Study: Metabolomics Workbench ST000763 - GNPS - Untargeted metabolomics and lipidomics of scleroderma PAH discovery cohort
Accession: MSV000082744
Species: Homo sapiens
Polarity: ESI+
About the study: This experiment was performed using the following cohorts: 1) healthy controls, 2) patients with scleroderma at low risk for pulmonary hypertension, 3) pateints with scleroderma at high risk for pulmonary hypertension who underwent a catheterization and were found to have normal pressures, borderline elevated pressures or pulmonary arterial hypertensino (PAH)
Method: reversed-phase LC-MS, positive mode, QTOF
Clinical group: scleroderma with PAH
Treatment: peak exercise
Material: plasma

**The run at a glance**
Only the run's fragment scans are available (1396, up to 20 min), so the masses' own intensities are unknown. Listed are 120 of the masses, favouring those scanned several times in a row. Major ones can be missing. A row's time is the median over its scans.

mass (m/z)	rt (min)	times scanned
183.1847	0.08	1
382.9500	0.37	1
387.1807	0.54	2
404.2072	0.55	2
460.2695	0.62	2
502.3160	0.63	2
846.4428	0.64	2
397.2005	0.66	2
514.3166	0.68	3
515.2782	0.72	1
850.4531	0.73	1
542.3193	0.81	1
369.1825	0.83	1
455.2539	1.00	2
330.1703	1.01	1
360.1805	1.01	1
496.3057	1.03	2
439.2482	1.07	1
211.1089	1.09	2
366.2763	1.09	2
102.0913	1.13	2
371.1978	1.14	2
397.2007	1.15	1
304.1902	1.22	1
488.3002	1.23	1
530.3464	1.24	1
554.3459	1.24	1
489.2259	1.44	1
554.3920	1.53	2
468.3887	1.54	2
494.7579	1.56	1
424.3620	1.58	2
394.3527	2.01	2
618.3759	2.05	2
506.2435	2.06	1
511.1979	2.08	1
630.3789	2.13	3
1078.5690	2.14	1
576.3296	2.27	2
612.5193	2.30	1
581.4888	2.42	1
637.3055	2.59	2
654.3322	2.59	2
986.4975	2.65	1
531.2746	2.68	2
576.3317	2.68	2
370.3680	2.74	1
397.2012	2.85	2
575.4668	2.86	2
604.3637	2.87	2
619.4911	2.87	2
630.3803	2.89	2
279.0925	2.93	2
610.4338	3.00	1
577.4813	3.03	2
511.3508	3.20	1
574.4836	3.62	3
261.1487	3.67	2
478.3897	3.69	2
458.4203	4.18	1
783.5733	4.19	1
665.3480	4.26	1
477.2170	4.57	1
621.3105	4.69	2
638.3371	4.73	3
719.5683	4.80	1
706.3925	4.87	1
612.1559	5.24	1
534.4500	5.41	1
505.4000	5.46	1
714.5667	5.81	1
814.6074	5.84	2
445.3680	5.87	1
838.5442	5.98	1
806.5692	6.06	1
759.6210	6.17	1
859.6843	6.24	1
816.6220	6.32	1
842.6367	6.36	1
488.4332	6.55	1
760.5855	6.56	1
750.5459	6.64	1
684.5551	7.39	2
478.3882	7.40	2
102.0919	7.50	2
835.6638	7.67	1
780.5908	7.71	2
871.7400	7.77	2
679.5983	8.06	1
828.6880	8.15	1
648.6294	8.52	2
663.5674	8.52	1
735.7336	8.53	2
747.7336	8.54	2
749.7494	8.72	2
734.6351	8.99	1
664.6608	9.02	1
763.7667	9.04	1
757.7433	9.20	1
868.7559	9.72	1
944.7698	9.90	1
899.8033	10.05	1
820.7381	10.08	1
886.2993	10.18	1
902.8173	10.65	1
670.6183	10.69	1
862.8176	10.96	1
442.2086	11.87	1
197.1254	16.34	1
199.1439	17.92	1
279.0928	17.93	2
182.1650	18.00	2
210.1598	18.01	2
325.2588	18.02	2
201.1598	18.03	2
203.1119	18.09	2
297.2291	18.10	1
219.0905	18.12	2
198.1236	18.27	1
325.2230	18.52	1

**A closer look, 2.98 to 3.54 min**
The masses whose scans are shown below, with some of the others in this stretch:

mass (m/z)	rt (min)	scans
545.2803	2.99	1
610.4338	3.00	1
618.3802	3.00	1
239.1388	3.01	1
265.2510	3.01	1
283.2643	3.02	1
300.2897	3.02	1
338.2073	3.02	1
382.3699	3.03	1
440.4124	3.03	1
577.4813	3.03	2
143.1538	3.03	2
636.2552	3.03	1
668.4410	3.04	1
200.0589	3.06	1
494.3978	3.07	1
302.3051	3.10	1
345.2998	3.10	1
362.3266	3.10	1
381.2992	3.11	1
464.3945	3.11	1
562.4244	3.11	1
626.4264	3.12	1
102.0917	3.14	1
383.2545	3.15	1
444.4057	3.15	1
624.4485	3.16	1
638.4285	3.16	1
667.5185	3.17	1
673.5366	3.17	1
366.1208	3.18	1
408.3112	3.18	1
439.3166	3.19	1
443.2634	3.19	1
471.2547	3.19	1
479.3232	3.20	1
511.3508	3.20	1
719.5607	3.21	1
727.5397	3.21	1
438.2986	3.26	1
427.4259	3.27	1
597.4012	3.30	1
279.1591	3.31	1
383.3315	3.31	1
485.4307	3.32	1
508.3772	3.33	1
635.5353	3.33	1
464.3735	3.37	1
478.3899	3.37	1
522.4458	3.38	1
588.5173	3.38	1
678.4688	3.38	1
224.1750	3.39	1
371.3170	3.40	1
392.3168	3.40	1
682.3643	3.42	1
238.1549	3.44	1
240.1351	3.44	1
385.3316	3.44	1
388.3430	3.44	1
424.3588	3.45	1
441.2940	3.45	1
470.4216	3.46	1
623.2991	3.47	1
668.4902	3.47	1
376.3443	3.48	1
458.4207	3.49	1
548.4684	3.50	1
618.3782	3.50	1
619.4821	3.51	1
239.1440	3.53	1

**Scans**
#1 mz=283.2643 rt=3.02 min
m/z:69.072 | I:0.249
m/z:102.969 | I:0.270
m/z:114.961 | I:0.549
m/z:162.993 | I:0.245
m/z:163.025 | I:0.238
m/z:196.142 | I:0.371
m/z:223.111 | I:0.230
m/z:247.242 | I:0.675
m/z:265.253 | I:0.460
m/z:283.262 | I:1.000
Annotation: Tentative composition C18H35O2+. Possibly formed in the source. Some main peaks are unassigned, so the spectrum may be mixed.

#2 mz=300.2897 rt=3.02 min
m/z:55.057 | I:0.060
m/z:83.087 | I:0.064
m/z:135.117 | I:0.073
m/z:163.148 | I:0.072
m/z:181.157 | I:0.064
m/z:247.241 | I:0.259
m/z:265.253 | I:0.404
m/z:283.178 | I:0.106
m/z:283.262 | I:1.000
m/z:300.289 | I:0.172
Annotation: Tentative composition C18H38NO2+. This ion alone may not settle the call.
Peak assignments:
135.117 C10H15+
163.148 C12H19+
247.241 C18H31+ (2 H2O + NH3 lost)
265.253 C18H33O+ (H2O + NH3 lost)
283.262 C18H35O2+ (NH3 lost)
300.289 precursor

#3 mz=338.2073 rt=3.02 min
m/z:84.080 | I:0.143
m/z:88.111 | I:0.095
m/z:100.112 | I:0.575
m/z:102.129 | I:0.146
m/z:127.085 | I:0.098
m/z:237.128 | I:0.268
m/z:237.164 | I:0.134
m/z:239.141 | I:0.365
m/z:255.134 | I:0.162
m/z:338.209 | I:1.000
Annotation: Fragments with one fitting formula: 102.129 C6H16N+, 100.112 C6H14N+, 84.080 C5H10N+. Often a marker: 84.080 (lysine or pipecolate immonium); isomers are possible. Tentative formulas, best first: C17H28N3O4+, score 0.27. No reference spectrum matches.

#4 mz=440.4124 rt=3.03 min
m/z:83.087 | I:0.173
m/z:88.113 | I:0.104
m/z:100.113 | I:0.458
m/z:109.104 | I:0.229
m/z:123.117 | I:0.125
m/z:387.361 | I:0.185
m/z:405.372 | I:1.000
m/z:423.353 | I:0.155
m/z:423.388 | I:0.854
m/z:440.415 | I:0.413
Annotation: Fragments with one fitting formula: 123.117 C9H15+, 100.113 C6H14N+, 88.113 C5H14N+. No confident formula. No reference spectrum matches.

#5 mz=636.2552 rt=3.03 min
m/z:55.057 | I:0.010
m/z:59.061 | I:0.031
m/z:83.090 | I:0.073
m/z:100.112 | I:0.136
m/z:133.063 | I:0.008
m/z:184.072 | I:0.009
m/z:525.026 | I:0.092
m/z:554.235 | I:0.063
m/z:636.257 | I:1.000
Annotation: Fragments with one fitting formula: 100.112 C6H14N+, 59.061 C2H7N2+. No confident formula. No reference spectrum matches.

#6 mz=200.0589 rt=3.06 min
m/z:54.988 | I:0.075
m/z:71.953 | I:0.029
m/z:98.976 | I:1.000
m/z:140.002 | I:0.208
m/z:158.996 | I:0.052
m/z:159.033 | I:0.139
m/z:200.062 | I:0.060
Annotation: Reads as calcium adduct ion (CaC7H14NO3+).

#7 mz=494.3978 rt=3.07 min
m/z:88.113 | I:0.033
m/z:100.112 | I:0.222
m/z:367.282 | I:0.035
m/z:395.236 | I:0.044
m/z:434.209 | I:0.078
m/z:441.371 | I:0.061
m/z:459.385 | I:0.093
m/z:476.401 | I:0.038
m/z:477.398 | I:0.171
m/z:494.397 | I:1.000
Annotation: Fragments with one fitting formula: 100.112 C6H14N+. Tentative formulas, best first: C33H52NO2+, score 0.25. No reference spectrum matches.

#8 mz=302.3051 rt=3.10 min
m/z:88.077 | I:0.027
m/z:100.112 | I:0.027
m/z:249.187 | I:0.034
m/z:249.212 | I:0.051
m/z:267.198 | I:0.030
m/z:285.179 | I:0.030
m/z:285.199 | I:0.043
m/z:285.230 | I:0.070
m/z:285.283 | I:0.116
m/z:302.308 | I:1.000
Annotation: Tentative composition C18H40NO2+.

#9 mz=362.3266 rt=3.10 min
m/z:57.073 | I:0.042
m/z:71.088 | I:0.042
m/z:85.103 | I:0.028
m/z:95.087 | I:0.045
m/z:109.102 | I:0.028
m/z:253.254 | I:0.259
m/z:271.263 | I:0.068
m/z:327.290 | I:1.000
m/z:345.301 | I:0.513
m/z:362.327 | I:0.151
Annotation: Probably MG 17:0, C20H40O4, as [M+NH4]+.
Peak assignments:
95.087 C7H11+
253.254 C17H33O+
271.263 C17H35O2+ (C3H9NO2 lost)
327.290 C20H39O3+ (H2O + NH3 lost)
345.301 C20H41O4+ (NH3 lost)
362.327 precursor

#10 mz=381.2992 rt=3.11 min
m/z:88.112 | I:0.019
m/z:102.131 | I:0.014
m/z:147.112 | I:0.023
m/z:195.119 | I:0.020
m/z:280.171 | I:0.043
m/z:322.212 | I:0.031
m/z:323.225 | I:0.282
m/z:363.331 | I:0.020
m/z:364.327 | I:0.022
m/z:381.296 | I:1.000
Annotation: Tentative composition C21H42NaO4+. This ion alone may not settle the call.

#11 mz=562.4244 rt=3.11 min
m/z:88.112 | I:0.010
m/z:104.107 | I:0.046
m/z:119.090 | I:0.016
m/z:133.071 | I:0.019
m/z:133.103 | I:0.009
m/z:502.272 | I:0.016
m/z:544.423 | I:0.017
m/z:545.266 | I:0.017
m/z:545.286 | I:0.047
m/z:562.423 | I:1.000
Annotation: Fragments with one fitting formula: 104.107 C5H14NO+, 88.112 C5H14N+. Often a marker: 104.107 (choline); isomers are possible. No confident formula. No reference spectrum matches.

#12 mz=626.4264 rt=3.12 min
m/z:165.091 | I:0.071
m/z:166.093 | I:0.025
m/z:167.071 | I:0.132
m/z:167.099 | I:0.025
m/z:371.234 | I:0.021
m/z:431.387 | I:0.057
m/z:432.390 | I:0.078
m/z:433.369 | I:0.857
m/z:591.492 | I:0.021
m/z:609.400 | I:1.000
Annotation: Ion C34H60NO9+, likely [M+NH4]+ of C34H56O9; structure open. Likely class: Prenol lipids.
Peak assignments:
165.091 C10H13O2+
167.071 C9H11O3+
431.387 C29H51O2+
433.369 C28H49O3+
609.400 C34H57O9+ (NH3 lost)

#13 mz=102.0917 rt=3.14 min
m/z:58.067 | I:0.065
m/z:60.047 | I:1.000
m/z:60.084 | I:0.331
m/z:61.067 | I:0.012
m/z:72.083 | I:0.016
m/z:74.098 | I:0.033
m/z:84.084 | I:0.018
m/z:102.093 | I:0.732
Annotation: Tentative composition C5H12NO+.

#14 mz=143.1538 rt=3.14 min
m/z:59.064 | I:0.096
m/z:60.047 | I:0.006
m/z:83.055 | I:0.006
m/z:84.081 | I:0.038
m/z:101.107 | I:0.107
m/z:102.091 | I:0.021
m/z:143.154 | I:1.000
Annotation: Ion C8H19N2+, likely [M+H]+ of C8H18N2; structure open. Likely class: Organonitrogen compounds.
Peak assignments:
84.081 C5H10N+ (C3H9N lost)
101.107 C5H13N2+ (C3H6 lost)
143.154 precursor
Structure candidates for C8H18N2 [M+H]+, most likely first:
N,N'-di(propan-2-yl)ethene-1,2-diamine, CC(C)NC=CNC(C)C 6%
N,N'-di(propan-2-yl)ethanimidamide, CC(=NC(C)C)NC(C)C 6%
not listed 88%

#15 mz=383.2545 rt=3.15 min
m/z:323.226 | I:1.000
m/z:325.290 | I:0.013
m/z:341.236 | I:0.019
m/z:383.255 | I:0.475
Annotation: Comes out with scan 9, and together they fit one molecule, C20H40O4, as [M+NH4]+ there and [M+K]+ here. So this ion is probably C20H40KO4+.

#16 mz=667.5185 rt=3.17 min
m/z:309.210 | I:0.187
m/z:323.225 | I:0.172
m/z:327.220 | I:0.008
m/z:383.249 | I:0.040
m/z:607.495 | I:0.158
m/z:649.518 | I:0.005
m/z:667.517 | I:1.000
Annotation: Losses from the precursor: C2H4O2 to 607.495. Tentative formulas, best first: C36H77O6P2+, score 0.22. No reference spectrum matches.

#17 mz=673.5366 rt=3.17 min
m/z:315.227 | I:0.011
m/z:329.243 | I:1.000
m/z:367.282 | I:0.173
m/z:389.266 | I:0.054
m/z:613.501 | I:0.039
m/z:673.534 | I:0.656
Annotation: Tentative formulas, best first: C37H73N2O8+, score 0.18. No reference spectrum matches.

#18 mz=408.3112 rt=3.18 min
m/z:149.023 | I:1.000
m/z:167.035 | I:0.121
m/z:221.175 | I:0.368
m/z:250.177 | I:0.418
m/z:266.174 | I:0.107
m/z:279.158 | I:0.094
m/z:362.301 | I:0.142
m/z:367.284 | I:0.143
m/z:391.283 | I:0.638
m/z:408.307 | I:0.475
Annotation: Ion C24H42NO4+, likely [M+NH4]+ of C24H38O4; structure open. Likely class: Benzene and substituted derivatives.
Peak assignments:
149.023 C8H5O3+
167.035 C8H7O4+
221.175 C11H25O4+
266.174 C15H24NO3+
279.158 C16H23O4+
367.284 C22H39O4+ (C2H3N lost)
391.283 C24H39O4+ (NH3 lost)
408.307 precursor

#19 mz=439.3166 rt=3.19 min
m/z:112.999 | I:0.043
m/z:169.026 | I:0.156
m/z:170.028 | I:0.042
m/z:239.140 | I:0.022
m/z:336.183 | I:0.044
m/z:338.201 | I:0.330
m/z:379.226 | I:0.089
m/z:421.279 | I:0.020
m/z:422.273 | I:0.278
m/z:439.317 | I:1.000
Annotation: Tentative composition C22H48O6P+.

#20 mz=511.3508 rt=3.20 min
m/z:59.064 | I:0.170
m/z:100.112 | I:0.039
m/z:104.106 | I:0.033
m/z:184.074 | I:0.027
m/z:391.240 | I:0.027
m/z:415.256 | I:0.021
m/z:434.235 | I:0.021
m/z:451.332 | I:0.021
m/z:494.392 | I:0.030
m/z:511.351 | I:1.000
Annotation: Losses from the precursor: C2H4O2 to 451.332. Fragments with one fitting formula: 100.112 C6H14N+. No confident formula. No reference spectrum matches.

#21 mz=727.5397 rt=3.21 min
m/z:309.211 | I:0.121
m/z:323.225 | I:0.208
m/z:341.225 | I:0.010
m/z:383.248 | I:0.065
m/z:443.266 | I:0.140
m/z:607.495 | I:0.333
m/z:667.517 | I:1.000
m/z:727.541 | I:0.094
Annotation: Losses from the precursor: C2H4O2 to 667.517. Tentative formulas, best first: C40H76N2O7P+, score 0.19; C38H81O8P2+, score 0.17. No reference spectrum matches.

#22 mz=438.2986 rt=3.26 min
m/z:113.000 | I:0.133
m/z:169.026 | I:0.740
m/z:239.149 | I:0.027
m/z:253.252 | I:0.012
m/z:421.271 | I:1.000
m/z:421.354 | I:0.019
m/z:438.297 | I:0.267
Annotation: Losses from the precursor: NH3 to 421.271. Tentative formulas, best first: C21H45NO6P+, score 0.79. Assuming C21H45NO6P+: assigned ions: 421.271 C21H42O6P+, 169.026 C4H10O5P+, 113.000 CH6O4P+. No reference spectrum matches.

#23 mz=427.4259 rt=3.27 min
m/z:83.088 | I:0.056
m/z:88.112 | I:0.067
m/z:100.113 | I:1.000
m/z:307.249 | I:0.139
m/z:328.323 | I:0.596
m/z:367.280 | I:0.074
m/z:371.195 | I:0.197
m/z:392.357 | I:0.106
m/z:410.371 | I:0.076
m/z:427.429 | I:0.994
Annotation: Fragments with one fitting formula: 100.113 C6H14N+, 88.112 C5H14N+. No confident formula. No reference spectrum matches.

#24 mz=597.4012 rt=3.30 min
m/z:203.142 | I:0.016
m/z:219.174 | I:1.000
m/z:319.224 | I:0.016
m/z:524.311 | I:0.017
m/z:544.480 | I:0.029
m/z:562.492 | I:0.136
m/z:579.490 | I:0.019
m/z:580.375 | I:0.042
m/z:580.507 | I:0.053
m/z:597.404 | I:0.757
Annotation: Tentative formulas, best first: C34H53N4O5+, score 0.14. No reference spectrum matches.

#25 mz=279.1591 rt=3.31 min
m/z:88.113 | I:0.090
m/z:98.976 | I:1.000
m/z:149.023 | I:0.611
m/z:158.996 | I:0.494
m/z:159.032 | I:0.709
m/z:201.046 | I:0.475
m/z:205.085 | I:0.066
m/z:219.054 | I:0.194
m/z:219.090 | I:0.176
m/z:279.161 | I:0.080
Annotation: Reads as calcium adduct ion (CaC10H27N2O4+).

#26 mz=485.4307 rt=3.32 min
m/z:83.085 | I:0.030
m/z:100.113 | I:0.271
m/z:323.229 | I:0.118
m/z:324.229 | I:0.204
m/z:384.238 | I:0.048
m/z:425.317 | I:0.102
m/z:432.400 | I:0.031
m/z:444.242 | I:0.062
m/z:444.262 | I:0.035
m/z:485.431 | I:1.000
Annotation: Fragments with one fitting formula: 83.085 C6H11+. No confident formula. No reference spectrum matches.

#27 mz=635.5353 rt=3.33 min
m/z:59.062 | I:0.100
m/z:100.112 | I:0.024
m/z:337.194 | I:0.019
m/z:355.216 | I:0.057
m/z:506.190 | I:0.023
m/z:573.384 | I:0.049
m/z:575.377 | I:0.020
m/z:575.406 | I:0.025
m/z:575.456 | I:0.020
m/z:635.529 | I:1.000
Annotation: Fragments with one fitting formula: 100.112 C6H14N+. No confident formula. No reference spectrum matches.

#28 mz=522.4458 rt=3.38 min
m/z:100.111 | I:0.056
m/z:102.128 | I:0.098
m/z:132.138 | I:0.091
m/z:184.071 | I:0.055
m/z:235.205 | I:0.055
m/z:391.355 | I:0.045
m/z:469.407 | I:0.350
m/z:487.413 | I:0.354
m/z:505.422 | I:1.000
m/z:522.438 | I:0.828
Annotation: Fragments with one fitting formula: 132.138 C7H18NO+, 102.128 C6H16N+, 100.111 C6H14N+. No confident formula. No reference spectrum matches.

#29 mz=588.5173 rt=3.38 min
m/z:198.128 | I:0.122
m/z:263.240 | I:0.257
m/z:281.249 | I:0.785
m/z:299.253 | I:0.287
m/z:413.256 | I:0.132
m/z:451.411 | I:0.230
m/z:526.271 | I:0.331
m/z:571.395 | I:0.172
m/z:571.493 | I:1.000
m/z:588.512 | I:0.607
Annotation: Losses from the precursor: NH3 to 571.493. No confident formula. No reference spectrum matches.

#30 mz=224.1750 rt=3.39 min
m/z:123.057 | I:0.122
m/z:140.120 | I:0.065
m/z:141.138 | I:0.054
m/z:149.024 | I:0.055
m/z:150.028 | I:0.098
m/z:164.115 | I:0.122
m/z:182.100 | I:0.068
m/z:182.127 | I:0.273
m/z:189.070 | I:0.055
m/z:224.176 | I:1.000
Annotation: Losses from the precursor: C3H6 to 182.127. Fragments with one fitting formula: 141.138 C8H17N2+. No confident formula. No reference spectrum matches.

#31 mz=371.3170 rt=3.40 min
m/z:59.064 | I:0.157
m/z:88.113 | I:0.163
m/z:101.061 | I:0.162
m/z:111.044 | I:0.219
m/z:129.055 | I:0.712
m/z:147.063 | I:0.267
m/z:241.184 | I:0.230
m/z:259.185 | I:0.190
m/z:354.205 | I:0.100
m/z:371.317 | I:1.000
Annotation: The ion is C22H43O4+. This scan alone may not settle the call.

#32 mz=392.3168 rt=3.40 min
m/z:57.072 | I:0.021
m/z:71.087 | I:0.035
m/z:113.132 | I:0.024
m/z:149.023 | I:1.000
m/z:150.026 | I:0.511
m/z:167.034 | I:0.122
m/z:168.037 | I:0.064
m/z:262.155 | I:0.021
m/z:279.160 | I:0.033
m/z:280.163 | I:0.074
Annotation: Tentative composition C24H42NO3+. This spectrum alone may not be enough to confirm it.
Peak assignments:
149.023 C8H5O3+

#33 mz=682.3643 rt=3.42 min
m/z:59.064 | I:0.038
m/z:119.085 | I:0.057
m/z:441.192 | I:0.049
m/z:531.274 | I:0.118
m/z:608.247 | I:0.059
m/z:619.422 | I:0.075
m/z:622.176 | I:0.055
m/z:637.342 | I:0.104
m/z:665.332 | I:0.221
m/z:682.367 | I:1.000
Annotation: Losses from the precursor: CH3NO to 637.342. Fragments with one fitting formula: 119.085 C9H11+. No confident formula. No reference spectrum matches.

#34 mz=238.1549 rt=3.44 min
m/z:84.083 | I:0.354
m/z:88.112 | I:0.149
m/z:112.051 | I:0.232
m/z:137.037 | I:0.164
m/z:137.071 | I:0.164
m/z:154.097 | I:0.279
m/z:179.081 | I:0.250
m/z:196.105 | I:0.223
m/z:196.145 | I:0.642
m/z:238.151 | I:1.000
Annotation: Losses from the precursor: C2H2O to 196.145, C3H9N to 179.081. Fragments with one fitting formula: 154.097 C7H12N3O+, 137.071 C7H9N2O+, 88.112 C5H14N+. No confident formula. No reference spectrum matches.

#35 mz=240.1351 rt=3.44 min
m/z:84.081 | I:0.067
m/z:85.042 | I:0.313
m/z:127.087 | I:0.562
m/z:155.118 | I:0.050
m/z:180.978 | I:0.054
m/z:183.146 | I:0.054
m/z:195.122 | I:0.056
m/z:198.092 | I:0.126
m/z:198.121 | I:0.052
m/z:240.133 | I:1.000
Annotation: Fragments with one fitting formula: 127.087 C6H11N2O+, 84.081 C5H10N+. No confident formula. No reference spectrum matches.

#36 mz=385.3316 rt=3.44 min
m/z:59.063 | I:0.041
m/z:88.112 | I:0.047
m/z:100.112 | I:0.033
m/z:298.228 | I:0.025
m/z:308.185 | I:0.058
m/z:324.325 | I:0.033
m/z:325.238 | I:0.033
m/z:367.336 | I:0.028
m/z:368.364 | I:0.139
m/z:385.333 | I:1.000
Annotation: Fragments with one fitting formula: 100.112 C6H14N+, 88.112 C5H14N+. No confident formula. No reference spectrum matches.

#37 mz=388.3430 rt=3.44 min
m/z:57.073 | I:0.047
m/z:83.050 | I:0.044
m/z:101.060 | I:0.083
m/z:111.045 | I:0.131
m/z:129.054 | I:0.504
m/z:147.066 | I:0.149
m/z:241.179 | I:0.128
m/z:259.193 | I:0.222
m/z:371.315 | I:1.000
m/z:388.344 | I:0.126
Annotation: Likely Di(2-ethylhexyl) adipate, CCCCC(CC)COC(=O)CCCCC(=O)OCC(CC)CCCC (C22H42O4, [M+NH4]+). Likely class: Fatty Acyls.
Peak assignments:
83.050 C5H7O+
101.060 C5H9O2+
111.045 C6H7O2+
129.054 C6H9O3+
147.066 C6H11O4+
371.315 C22H43O4+ (NH3 lost)
388.344 precursor
Structure candidates for C22H42O4 [M+NH4]+, most likely first:
Di(2-ethylhexyl) adipate, CCCCC(CC)COC(=O)CCCCC(=O)OCC(CC)CCCC 85%
Dioctyl adipate, CCCCCCCCOC(=O)CCCCC(=O)OCCCCCCCC 7%
not listed 8%

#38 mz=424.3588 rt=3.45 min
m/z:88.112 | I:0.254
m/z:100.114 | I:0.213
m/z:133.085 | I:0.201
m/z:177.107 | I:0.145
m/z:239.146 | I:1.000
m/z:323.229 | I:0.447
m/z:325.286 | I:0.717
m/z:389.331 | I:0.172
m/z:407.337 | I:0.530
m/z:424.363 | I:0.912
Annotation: Fragments with one fitting formula: 88.112 C5H14N+. No confident formula. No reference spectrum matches.

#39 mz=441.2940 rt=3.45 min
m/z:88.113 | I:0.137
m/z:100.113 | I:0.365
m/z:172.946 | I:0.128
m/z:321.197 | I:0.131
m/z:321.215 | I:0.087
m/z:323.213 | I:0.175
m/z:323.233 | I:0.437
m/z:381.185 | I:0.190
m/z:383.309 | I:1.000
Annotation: Fragments with one fitting formula: 100.113 C6H14N+, 88.113 C5H14N+. No confident formula. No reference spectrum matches.

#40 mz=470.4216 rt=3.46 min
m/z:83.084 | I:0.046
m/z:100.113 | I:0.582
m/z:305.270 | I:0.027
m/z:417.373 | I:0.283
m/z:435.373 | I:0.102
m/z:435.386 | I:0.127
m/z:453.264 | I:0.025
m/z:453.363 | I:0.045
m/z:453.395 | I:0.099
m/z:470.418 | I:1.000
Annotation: The ion is C28H56NO4+. This scan alone may not settle the call.

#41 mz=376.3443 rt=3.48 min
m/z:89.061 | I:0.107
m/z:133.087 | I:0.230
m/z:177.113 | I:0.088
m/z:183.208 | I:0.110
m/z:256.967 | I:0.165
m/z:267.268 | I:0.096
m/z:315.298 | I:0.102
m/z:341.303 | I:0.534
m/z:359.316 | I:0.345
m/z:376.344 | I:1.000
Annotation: A weak lead: MG 18:0, C21H42O4, [M+NH4]+.
Peak assignments:
267.268 C18H35O+
341.303 C21H41O3+ (H2O + NH3 lost)
359.316 C21H43O4+ (NH3 lost)
376.344 precursor

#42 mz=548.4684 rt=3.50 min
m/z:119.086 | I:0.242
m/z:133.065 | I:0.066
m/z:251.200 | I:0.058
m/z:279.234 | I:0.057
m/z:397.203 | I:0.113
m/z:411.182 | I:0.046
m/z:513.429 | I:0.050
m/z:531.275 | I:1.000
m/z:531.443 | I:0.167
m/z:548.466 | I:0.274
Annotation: Losses from the precursor: NH3 to 531.443. Fragments with one fitting formula: 119.086 C9H11+. No confident formula. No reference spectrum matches.

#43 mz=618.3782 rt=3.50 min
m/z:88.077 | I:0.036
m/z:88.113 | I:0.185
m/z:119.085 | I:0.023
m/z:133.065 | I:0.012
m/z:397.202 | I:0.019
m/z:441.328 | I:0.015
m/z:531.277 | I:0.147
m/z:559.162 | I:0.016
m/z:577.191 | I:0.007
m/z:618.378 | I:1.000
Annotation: Fragments with one fitting formula: 119.085 C9H11+, 88.113 C5H14N+. Tentative formulas, best first: C38H52NO6+, score 0.30. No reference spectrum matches.

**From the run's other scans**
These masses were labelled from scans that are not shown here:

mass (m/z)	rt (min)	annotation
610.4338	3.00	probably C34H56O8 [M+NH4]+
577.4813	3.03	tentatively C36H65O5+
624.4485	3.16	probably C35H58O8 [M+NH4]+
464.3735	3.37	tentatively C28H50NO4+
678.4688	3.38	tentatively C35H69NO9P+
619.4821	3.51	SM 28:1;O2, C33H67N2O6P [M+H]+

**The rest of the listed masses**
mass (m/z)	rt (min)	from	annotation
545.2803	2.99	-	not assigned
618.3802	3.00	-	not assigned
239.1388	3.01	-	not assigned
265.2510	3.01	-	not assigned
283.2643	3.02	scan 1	tentatively C18H35O2+ (the spectrum may be mixed)
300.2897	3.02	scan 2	tentatively C18H38NO2+
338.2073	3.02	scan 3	not assigned
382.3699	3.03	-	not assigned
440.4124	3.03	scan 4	not assigned
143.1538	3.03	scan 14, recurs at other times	probably C8H18N2 [M+H]+ (perhaps background, or a peak's tail)
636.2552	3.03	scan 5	not assigned
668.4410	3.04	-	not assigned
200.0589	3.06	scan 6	probably a calcium adduct ion
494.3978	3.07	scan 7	not assigned
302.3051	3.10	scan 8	tentatively C18H40NO2+
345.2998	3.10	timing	probably [M+H]+ of the molecule that gives 362.3266 (likely MG 17:0)
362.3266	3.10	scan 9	likely MG 17:0, C20H40O4 [M+NH4]+
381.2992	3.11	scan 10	tentatively C21H42NaO4+
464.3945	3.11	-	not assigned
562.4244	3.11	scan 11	not assigned
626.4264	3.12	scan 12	probably C34H56O9 [M+NH4]+
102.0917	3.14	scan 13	tentatively C5H12NO+
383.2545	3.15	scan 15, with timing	probably [M+K]+ of the molecule that gives 362.3266 (likely MG 17:0)
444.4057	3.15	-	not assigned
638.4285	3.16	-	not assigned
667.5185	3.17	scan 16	not assigned
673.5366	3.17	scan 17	not assigned
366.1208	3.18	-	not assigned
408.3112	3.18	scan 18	probably C24H38O4 [M+NH4]+
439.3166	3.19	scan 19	tentatively C22H48O6P+
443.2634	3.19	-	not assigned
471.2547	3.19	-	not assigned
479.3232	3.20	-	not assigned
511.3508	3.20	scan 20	not assigned
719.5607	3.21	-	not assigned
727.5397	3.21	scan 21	not assigned
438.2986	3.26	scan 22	not assigned
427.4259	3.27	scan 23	not assigned
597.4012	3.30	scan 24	not assigned
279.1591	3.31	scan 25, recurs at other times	probably a calcium adduct ion (perhaps background, or a peak's tail)
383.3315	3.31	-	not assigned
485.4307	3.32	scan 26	not assigned
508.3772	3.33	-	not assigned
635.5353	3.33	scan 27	not assigned
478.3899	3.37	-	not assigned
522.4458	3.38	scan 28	not assigned
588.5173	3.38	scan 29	not assigned
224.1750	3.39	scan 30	not assigned
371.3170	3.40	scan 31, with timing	probably [M+H]+ of the molecule that gives 388.3430 (likely Di(2-ethylhexyl) adipate), usually a lab contaminant
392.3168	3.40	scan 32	tentatively C24H42NO3+
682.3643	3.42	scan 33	not assigned
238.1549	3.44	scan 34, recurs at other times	not assigned (perhaps background, or a peak's tail)
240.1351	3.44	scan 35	not assigned
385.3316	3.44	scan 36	not assigned
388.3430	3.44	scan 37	likely Di(2-ethylhexyl) adipate, C22H42O4 [M+NH4]+, usually a lab contaminant
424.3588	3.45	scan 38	not assigned
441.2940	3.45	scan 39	not assigned
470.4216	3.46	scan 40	probably C28H56NO4+
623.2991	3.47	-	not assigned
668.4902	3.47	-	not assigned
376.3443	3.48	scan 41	tentatively MG 18:0, C21H42O4 [M+NH4]+
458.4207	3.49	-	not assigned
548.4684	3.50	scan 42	not assigned
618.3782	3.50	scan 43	not assigned
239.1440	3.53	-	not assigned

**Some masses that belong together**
- At 3.10 min, 3 masses probably come from one molecule, likely MG 17:0 (C20H40O4): 362.3266 [M+NH4]+, 345.2998 [M+H]+ and 383.2545 [M+K]+.
- At 3.44 min, 2 masses probably come from one molecule, likely Di(2-ethylhexyl) adipate (C22H42O4), usually a lab contaminant: 388.3430 [M+NH4]+ and 371.3170 [M+H]+.